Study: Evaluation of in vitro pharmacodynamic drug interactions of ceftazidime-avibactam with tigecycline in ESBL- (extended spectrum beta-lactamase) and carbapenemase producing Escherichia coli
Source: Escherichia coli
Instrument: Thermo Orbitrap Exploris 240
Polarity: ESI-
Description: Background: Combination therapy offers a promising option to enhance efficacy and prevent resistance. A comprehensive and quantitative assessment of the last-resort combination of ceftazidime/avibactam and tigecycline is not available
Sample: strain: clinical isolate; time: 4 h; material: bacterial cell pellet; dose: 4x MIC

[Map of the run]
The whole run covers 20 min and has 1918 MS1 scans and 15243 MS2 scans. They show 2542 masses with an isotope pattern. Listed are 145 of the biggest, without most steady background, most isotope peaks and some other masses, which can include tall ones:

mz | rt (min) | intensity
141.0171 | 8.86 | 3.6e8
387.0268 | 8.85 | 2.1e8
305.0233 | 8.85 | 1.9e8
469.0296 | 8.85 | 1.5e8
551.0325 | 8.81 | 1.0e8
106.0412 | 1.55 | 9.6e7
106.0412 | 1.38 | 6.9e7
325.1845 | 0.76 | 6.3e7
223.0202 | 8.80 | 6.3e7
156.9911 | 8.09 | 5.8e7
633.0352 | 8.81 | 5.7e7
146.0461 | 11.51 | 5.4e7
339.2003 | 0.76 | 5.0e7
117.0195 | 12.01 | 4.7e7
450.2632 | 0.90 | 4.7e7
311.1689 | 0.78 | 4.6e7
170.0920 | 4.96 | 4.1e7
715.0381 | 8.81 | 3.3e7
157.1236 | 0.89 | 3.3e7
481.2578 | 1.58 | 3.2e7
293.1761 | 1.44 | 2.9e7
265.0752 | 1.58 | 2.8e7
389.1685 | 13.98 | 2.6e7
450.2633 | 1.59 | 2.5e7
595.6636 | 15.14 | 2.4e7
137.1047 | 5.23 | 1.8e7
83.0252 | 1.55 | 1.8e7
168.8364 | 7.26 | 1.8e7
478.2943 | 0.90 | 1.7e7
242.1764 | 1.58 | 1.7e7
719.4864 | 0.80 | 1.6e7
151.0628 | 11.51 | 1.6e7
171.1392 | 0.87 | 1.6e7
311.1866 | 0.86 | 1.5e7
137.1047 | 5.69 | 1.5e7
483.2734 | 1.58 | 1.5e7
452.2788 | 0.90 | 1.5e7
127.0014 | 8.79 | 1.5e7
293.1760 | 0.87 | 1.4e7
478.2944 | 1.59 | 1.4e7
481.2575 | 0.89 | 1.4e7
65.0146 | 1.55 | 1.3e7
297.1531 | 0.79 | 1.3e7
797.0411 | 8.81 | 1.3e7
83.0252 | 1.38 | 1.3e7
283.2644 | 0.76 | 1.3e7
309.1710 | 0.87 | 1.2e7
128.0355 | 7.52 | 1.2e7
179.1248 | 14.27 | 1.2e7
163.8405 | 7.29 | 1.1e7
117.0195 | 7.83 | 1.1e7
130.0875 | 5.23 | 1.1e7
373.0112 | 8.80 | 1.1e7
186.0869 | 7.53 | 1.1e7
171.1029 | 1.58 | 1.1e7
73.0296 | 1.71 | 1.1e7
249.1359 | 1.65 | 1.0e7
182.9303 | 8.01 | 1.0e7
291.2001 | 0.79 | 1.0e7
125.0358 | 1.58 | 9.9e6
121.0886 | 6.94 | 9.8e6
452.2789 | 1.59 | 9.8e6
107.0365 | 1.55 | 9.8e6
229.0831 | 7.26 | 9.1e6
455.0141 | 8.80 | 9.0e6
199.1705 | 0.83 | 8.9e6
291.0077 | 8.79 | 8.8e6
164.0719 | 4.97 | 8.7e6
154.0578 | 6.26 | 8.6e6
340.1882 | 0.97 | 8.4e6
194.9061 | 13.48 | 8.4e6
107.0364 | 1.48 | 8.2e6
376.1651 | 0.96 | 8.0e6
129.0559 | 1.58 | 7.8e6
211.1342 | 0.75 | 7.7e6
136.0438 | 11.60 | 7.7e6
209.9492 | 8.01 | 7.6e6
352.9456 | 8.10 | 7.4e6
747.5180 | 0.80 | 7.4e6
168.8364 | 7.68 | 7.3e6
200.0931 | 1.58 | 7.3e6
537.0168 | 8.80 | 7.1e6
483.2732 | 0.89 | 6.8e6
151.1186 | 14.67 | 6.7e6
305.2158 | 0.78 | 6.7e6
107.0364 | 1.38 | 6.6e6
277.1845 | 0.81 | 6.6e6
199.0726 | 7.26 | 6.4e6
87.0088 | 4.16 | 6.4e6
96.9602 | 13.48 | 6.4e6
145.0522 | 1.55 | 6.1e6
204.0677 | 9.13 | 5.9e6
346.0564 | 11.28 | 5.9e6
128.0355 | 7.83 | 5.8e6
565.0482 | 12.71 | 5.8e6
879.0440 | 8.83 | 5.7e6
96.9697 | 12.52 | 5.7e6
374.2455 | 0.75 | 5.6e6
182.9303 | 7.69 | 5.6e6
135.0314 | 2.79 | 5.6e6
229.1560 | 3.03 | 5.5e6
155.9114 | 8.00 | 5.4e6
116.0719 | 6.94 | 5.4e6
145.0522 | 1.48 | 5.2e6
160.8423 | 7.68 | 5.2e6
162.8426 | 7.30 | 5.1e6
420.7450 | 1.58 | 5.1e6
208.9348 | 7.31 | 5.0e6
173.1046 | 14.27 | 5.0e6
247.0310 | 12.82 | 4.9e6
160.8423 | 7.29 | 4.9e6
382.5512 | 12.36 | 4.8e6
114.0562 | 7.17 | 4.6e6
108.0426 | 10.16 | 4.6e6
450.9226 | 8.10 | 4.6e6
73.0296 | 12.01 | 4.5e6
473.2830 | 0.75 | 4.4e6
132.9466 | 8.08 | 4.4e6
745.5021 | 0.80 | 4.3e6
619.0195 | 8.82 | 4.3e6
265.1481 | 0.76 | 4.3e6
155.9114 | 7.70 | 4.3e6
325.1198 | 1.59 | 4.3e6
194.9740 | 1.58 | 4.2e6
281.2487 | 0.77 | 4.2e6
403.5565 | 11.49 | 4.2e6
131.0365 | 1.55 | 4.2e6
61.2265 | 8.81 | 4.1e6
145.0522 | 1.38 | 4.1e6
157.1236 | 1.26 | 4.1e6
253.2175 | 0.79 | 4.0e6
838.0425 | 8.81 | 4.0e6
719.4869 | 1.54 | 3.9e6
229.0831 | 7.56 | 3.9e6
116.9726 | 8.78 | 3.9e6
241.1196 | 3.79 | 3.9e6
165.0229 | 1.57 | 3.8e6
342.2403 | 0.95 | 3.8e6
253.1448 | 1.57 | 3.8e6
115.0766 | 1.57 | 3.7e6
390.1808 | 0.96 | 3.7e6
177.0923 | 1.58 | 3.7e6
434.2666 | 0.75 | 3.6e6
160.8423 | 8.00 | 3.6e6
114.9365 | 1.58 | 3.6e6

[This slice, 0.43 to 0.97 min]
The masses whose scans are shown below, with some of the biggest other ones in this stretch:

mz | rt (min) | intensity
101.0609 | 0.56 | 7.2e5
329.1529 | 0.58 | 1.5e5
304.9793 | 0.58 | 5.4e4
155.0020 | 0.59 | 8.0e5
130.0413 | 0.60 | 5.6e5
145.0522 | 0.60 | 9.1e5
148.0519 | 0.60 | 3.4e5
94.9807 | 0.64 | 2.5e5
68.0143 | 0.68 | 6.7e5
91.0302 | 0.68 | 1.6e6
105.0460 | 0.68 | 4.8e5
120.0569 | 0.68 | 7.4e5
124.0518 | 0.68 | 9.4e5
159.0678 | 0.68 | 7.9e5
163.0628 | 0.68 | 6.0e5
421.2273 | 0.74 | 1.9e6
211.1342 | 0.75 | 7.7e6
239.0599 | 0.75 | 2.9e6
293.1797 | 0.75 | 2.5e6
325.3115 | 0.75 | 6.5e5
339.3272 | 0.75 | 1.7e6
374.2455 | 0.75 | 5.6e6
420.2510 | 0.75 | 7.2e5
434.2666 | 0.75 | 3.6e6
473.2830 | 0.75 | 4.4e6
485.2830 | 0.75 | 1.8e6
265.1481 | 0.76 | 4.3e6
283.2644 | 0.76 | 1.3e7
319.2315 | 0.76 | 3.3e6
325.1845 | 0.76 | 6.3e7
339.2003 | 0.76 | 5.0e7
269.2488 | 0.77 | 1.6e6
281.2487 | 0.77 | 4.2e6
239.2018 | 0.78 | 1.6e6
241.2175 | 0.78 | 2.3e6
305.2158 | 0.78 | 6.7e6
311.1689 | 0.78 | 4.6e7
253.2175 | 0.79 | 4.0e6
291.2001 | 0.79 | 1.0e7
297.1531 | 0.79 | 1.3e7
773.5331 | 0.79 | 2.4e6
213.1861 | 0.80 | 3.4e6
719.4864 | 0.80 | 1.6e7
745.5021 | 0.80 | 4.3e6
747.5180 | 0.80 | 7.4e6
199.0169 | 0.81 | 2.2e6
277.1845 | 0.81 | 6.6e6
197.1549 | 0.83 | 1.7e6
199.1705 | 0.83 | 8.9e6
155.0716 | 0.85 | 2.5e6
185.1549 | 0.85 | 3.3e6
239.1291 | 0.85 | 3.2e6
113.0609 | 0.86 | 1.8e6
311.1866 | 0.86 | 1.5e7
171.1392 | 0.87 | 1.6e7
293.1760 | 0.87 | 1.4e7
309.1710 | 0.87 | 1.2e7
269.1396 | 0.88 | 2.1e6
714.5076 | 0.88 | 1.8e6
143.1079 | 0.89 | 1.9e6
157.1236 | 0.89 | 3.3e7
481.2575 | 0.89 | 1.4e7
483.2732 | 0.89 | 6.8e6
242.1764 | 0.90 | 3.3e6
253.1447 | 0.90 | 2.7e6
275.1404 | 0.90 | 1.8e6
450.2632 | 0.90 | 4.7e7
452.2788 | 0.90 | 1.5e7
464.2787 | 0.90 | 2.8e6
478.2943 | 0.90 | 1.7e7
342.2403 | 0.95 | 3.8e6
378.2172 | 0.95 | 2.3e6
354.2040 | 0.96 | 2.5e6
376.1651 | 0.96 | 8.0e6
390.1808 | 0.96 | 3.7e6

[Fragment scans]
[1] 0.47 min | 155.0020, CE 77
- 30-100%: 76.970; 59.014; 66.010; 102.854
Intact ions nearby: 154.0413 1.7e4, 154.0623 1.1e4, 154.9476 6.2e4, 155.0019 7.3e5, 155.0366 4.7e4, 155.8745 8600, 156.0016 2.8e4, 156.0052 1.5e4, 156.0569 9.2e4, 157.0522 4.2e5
Ion formula probably C3H7O5S-.
Fragment ions:
59.014: C2H3O2- (CH4O3S lost)
76.970: CHO2S- (C2H6O3 lost)

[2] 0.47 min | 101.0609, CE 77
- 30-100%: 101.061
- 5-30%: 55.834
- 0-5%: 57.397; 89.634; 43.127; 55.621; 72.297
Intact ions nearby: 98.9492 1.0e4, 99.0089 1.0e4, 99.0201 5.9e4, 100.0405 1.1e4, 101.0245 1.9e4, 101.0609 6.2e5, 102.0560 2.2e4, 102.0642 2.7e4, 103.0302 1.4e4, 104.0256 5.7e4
Composition C5H9O2-; not identified further. A better scan would help confirm this.

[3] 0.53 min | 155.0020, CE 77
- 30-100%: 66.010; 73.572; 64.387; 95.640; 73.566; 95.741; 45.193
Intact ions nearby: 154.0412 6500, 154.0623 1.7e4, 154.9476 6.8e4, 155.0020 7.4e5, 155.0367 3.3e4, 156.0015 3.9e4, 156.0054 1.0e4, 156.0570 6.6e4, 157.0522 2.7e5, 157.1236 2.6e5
Ion formula probably C3H7O5S-. A better scan would help confirm this.

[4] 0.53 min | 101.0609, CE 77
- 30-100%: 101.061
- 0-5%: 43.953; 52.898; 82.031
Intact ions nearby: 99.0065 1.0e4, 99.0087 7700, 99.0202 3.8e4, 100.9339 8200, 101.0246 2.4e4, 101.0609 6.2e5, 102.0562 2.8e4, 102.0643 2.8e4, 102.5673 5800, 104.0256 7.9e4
Composition C5H9O2-; not identified further.

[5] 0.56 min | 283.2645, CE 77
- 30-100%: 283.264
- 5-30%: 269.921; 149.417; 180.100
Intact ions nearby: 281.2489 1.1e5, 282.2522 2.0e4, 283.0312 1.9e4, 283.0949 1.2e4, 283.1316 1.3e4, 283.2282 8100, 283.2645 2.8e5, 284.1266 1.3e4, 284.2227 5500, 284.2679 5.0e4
Composition C18H35O2-; not identified further. A better scan would help confirm this.

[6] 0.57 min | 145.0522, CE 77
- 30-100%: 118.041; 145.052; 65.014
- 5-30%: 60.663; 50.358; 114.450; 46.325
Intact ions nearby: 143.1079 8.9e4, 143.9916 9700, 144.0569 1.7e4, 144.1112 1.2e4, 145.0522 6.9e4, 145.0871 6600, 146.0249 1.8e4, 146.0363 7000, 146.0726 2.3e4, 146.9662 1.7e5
Composition C7H5N4-; not identified further.
Fragment ions:
65.014: C3HN2- (C4H4N2 lost)
118.041: C6H4N3- (HCN lost)
145.052: C7H5N4- precursor

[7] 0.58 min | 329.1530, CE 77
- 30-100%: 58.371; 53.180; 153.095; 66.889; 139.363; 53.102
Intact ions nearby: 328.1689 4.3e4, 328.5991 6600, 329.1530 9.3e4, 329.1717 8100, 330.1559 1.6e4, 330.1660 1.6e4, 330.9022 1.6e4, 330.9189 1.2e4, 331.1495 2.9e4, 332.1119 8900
Ion formula probably C17H26ClO4-. A better scan would help confirm this. Some main peaks are unassigned, so the spectrum may be mixed.

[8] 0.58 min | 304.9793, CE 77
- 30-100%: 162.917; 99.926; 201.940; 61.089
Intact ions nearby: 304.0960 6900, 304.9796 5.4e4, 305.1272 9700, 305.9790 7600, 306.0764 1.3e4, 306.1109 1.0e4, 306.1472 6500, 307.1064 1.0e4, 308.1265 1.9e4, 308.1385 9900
Likely inorganic or metal-containing ion.

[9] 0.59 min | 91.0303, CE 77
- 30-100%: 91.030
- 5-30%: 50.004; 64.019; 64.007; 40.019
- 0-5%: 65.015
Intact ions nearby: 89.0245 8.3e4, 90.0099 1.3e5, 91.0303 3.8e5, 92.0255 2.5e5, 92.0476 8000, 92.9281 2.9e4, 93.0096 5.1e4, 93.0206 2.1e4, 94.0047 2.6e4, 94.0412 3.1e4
Composition C5H3N2-; not identified further.
Fragment ions:
50.004: C3N- (C2H3N lost)
64.007: C3N2-•
64.019: C4H2N- (HCN lost)
65.015: C3HN2- (C2H2 lost)
91.030: C5H3N2- precursor

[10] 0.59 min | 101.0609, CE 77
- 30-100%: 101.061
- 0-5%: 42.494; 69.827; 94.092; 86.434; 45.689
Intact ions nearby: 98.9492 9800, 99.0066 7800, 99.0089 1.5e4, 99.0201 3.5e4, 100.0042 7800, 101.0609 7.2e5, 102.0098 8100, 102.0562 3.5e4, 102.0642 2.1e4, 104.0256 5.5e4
Composition C5H9O2-; not identified further. A better scan would help confirm this.

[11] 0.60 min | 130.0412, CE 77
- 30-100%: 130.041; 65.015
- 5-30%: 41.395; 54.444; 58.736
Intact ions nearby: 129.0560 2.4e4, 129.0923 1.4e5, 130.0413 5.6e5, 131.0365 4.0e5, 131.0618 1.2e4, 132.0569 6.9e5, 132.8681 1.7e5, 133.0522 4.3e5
Composition C7H4N3-; not identified further. A better scan would help confirm this.

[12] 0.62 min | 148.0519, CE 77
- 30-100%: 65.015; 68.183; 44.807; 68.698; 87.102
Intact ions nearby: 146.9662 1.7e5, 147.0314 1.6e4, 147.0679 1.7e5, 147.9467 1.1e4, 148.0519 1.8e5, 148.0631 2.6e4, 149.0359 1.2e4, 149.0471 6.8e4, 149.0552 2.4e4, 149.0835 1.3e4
Composition C7H6N3O-; not identified further. A better scan would help confirm this. Some main peaks are unassigned, so the spectrum may be mixed.

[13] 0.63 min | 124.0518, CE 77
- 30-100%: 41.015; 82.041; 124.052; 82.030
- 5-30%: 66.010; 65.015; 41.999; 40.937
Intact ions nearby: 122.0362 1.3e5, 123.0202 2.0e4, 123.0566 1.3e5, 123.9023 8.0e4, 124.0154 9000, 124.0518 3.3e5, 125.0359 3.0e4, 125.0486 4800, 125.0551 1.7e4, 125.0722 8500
Composition C5H6N3O-; not identified further.
Fragment ions:
41.999: CNO- (C4H6N2 lost)
65.015: C3HN2- (C2H5NO lost)
82.030: C4H4NO- (CH2N2 lost)
82.041: C3H4N3- (C2H2O lost)
124.052: C5H6N3O- precursor

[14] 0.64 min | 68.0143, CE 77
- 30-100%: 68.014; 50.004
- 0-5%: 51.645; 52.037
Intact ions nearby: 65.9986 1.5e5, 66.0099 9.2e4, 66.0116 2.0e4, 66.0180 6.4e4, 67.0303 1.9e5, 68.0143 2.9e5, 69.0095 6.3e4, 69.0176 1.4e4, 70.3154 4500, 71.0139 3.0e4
C3H2NO-; most likely C3H3NO as [M-H]-. No structure assigned. A better scan would help confirm this.
Fragment ions:
50.004: C3N- (H2O lost)
68.014: C3H2NO- precursor

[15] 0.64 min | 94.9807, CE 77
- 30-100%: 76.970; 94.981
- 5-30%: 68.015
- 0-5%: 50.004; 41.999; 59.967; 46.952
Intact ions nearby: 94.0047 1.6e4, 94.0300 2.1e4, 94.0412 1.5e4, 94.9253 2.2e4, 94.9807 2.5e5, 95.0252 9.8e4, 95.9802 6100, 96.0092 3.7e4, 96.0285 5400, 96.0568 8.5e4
Composition CH3O3S-; not identified further. A better scan would help confirm this.
Chance of each structure for CH4O3S [M-H]-:
26% Methanesulfonic acid, CS(=O)(=O)O
3% C=S(=O)(O)O
71% not listed
Fragment ions:
76.970: CHO2S- (H2O lost)
94.981: CH3O3S- precursor

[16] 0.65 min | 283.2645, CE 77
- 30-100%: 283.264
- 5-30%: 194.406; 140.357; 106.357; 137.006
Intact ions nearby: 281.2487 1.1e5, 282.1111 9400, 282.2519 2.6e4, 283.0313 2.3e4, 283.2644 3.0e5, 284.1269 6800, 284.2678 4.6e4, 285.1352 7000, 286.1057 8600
Composition C18H35O2-; not identified further. A better scan would help confirm this.

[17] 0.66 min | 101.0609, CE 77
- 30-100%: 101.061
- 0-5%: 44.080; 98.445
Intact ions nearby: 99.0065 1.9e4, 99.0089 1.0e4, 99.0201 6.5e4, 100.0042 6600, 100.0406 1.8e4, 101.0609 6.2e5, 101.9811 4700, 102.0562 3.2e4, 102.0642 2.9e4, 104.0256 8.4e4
Composition C5H9O2-; not identified further. A better scan would help confirm this.

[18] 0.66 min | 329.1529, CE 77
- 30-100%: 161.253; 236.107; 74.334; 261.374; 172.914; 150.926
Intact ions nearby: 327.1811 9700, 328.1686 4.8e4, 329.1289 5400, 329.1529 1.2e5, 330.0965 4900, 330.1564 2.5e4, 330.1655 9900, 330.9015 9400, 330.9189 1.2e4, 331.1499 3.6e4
Ion formula probably C17H26ClO4-. Some main peaks are unassigned, so the spectrum may be mixed.

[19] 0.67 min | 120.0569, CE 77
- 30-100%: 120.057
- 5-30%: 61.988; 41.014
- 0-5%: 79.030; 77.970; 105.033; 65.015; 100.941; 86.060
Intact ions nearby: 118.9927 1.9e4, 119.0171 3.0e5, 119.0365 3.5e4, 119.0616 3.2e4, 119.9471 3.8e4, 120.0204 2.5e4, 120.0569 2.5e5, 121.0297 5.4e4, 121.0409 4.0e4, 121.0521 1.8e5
Composition C6H6N3-; not identified further.

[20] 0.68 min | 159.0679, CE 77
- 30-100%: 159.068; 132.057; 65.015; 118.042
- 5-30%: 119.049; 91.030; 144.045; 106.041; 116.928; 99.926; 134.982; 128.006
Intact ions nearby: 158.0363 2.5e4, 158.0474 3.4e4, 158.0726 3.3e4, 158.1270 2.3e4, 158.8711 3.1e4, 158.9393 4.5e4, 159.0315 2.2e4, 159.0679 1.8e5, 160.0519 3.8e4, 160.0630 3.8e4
C8H7N4-; most likely C8H8N4 as [M-H]-. No structure assigned.
Fragment ions:
65.015: C3HN2- (C5H6N2 lost)
91.030: C5H3N2- (C3H4N2 lost)
106.041: C5H4N3- (C3H3N lost)
118.042: C6H4N3- (C2H3N lost)
119.049: C6H5N3-•
132.057: C7H6N3- (HCN lost)
144.045: C7H4N4-•
159.068: C8H7N4- precursor

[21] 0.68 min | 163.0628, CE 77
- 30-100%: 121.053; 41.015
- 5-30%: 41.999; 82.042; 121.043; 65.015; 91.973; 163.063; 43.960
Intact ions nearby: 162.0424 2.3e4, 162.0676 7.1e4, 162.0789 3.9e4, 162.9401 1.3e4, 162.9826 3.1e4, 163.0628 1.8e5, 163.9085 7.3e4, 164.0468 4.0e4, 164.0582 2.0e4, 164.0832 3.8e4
C7H7N4O-; most likely C7H8N4O as [M-H]-. No structure assigned.
Fragment ions:
41.999: CNO- (C6H7N3 lost)
65.015: C3HN2- (C4H6N2O lost)
82.042: C3H4N3- (C4H3NO lost)
121.053: C5H5N4- (C2H2O lost)
163.063: C7H7N4O- precursor

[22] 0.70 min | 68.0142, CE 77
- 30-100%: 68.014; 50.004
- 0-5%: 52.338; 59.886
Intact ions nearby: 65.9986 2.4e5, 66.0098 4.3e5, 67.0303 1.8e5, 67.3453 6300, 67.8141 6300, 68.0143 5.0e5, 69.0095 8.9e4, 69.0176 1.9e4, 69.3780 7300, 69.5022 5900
C3H2NO-; most likely C3H3NO as [M-H]-. No structure assigned. A better scan would help confirm this.
Chance of each structure for C3H3NO [M-H]-:
9% Propiolamide, C#CC(N)=O
7% 3-oxopropanenitrile, N#CCC=O
6% 2-aminocycloprop-2-en-1-one, Nc1cc1=O
5% Acetyl cyanide, CC(=O)C#N
73% not listed
Fragment ions:
50.004: C3N- (H2O lost)
68.014: C3H2NO- precursor

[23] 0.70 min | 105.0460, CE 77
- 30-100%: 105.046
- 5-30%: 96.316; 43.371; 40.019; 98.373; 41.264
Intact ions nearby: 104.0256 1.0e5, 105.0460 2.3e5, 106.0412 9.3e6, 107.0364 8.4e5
Composition C6H5N2-; not identified further. A better scan would help confirm this.

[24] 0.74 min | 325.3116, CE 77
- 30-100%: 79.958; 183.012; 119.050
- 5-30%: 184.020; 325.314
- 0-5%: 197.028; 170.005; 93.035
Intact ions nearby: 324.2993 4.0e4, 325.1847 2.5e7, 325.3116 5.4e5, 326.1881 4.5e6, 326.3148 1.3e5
Ion formula probably C21H41O2-. The spectrum may be mixed.

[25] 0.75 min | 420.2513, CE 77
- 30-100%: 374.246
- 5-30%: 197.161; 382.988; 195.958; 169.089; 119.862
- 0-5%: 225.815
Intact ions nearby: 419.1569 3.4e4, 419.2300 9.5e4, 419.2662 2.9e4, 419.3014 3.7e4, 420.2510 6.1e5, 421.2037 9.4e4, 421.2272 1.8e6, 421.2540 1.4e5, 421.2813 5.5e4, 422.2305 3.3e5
Ion formula probably C22H34N3O5-. Another ion of the same compound would help confirm this.
Fragment ions:
374.246: C21H32N3O3- (CH2O2 lost)

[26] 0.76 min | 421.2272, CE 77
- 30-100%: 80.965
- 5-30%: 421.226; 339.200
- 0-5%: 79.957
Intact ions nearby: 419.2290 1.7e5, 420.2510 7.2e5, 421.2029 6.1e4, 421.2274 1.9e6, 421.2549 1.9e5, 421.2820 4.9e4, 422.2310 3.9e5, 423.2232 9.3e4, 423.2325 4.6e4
C20H37O7S-; most likely C20H38O7S as [M-H]-. No structure assigned. Class: Fatty Acyls.
Chance of each structure for C20H38O7S [M-H]-:
22% Docusate, CCCCC(CC)COC(=O)CC(C(=O)OCC(CC)CCCC)S(=O)(=O)O
6% 1,4-dioctoxy-1,4-dioxobutane-2-sulfonic acid, CCCCCCCCOC(=O)CC(C(=O)OCCCCCCCC)S(=O)(=O)O
72% not listed
Fragment ions:
80.965: HO3S-
339.200: C19H31O3S-
421.226: C20H37O7S- precursor

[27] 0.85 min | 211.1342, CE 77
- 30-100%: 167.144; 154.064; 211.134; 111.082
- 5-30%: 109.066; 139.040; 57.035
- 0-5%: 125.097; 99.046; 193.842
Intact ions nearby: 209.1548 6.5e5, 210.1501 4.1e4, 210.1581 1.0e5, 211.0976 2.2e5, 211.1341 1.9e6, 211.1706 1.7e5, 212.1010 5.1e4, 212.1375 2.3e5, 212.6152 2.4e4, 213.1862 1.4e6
Composition C12H19O3-; not identified further.
Fragment ions:
57.035: C3H5O- (C9H14O2 lost)
99.046: C5H7O2- (C7H12O lost)
109.066: C7H9O- (C5H10O2 lost)
111.082: C7H11O- (C5H8O2 lost)
125.097: C8H13O- (C4H6O2 lost)
139.040: C7H7O3- (C5H12 lost)
154.064: C8H10O3-•
167.144: C11H19O- (CO2 lost)
211.134: C12H19O3- precursor

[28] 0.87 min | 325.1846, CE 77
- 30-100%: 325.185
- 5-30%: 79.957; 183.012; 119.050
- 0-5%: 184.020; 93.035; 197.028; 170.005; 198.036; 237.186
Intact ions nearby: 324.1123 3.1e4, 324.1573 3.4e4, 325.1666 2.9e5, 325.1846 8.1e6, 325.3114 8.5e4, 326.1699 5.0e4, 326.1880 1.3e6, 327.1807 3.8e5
C18H29O3S-; most likely C18H30O3S as [M-H]-. No structure assigned.
Chance of each structure for C18H30O3S [M-H]-:
14% 4-dodecan-3-ylbenzenesulfonic acid, CCCCCCCCCC(CC)c1ccc(S(=O)(=O)O)cc1
5% 2-dodecan-3-ylbenzenesulfonic acid, CCCCCCCCCC(CC)c1ccccc1S(=O)(=O)O
5% 4-dodecan-2-ylbenzenesulfonic acid, CCCCCCCCCCC(C)c1ccc(S(=O)(=O)O)cc1
76% not listed
Fragment ions:
93.035: C6H5O-
119.050: C8H7O-
183.012: C8H7O3S- (C10H22 lost)
184.020: C8H8O3S-•
197.028: C9H9O3S- (C9H20 lost)
325.185: C18H29O3S- precursor

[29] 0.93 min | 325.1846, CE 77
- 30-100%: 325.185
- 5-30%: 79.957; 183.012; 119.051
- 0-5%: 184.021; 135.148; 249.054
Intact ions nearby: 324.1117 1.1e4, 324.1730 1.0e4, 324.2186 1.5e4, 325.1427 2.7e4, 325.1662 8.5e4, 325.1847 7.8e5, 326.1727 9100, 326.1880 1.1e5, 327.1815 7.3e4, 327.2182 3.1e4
C18H29O3S-; most likely C18H30O3S as [M-H]-. No structure assigned. Class: Benzene and substituted derivatives.
Chance of each structure for C18H30O3S [M-H]-:
14% 4-dodecan-3-ylbenzenesulfonic acid, CCCCCCCCCC(CC)c1ccc(S(=O)(=O)O)cc1
5% 2-dodecan-3-ylbenzenesulfonic acid, CCCCCCCCCC(CC)c1ccccc1S(=O)(=O)O
5% 4-dodecan-2-ylbenzenesulfonic acid, CCCCCCCCCCC(C)c1ccc(S(=O)(=O)O)cc1
76% not listed
Fragment ions:
119.051: C8H7O-
183.012: C8H7O3S- (C10H22 lost)
184.021: C8H8O3S-•
325.185: C18H29O3S- precursor

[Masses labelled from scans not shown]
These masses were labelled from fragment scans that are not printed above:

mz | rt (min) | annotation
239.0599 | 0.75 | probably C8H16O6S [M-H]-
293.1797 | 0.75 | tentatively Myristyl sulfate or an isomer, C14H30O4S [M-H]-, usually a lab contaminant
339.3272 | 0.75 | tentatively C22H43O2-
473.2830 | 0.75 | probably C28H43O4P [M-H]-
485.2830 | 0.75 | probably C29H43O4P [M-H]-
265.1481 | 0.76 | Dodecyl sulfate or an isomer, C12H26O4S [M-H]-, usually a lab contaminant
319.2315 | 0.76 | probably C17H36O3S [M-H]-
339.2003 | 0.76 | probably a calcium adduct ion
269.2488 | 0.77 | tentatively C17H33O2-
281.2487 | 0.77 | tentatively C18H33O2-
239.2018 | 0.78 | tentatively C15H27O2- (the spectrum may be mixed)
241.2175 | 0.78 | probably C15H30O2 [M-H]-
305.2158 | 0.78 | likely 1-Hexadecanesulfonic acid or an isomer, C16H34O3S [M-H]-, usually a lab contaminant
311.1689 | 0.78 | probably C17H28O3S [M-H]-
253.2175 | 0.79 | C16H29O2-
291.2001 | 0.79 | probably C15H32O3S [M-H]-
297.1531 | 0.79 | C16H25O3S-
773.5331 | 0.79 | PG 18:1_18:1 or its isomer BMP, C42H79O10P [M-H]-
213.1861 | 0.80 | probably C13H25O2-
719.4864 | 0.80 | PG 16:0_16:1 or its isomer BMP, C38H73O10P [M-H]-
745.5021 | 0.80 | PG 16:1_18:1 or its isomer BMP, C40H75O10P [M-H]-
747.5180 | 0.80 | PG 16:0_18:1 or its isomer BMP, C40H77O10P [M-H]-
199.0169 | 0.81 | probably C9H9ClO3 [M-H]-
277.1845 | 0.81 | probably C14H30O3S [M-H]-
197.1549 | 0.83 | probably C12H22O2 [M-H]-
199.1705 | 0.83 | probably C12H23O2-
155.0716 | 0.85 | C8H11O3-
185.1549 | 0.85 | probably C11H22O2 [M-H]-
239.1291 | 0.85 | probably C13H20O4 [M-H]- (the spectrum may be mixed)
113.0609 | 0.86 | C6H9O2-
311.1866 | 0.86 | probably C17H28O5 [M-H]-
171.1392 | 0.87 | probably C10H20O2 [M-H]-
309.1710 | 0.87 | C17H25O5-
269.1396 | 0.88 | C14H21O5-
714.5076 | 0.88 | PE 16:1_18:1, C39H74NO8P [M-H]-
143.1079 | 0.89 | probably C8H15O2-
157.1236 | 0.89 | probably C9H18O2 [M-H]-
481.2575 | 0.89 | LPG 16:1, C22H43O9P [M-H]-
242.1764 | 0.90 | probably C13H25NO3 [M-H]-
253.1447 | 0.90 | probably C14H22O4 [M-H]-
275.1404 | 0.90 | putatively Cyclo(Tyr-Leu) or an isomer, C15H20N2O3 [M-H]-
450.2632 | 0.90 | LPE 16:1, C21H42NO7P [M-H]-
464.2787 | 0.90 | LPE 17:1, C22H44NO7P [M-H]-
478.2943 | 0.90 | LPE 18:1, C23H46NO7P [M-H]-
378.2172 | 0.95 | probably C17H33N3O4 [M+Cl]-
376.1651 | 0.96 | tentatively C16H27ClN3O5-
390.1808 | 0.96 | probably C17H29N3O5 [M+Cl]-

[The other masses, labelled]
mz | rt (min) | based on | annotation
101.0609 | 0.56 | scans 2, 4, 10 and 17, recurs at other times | probably C5H9O2- (perhaps background, or a peak's tail)
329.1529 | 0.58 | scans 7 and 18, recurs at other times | tentatively C17H26ClO4- (the spectrum may be mixed) (perhaps background, or a peak's tail)
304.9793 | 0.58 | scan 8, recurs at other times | probably an inorganic or metal-containing ion (perhaps background, or a peak's tail)
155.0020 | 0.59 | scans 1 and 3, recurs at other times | tentatively C3H7O5S- (perhaps background, or a peak's tail)
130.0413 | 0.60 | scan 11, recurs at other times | probably C7H4N3- (perhaps background, or a peak's tail)
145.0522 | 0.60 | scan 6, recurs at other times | C7H5N4- (perhaps background, or a peak's tail)
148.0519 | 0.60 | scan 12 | probably C7H6N3O- (the spectrum may be mixed)
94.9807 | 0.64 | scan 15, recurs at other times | probably CH3O3S- (perhaps background, or a peak's tail)
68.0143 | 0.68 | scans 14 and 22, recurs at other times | probably C3H3NO [M-H]- (perhaps background, or a peak's tail)
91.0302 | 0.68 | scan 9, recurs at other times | C5H3N2- (perhaps background, or a peak's tail)
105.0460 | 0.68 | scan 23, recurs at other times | probably C6H5N2- (perhaps background, or a peak's tail)
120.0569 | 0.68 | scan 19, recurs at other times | probably C6H6N3- (perhaps background, or a peak's tail)
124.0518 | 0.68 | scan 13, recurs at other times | C5H6N3O- (perhaps background, or a peak's tail)
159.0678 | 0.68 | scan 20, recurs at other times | probably C8H8N4 [M-H]- (perhaps background, or a peak's tail)
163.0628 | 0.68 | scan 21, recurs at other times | probably C7H8N4O [M-H]- (perhaps background, or a peak's tail)
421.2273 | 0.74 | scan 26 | probably C20H38O7S [M-H]-
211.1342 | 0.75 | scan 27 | C12H19O3-
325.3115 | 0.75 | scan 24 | tentatively C21H41O2- (the spectrum may be mixed)
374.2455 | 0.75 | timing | probably [M-H]- of the molecule that gives 420.2510 (tentatively C21H33N3O3)
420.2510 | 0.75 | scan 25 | tentatively C22H34N3O5-, which with 374.2455 and 434.2666 fits [M+HCOO]- of C21H33N3O3
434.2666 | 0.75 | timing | probably [M+CH3COO]- of the molecule that gives 420.2510 (tentatively C21H33N3O3)
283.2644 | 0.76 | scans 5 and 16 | probably C18H35O2-
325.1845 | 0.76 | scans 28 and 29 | probably C18H30O3S [M-H]-
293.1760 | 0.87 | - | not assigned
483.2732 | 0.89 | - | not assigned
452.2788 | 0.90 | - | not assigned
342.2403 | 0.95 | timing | probably [M-H]- of the molecule that gives 378.2172 (C17H33N3O4)
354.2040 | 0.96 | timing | probably [M-H]- of the molecule that gives 390.1808 (C17H29N3O5)

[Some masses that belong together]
- At 0.75 min, 3 masses probably come from one molecule, C21H33N3O3: 420.2510 [M+HCOO]-, 374.2455 [M-H]- and 434.2666 [M+CH3COO]-.
- At 0.95 min, 2 masses probably come from one molecule, C17H33N3O4: 378.2172 [M+Cl]- and 342.2403 [M-H]-.
- At 0.96 min, 2 masses probably come from one molecule, C17H29N3O5: 390.1808 [M+Cl]- and 354.2040 [M-H]-.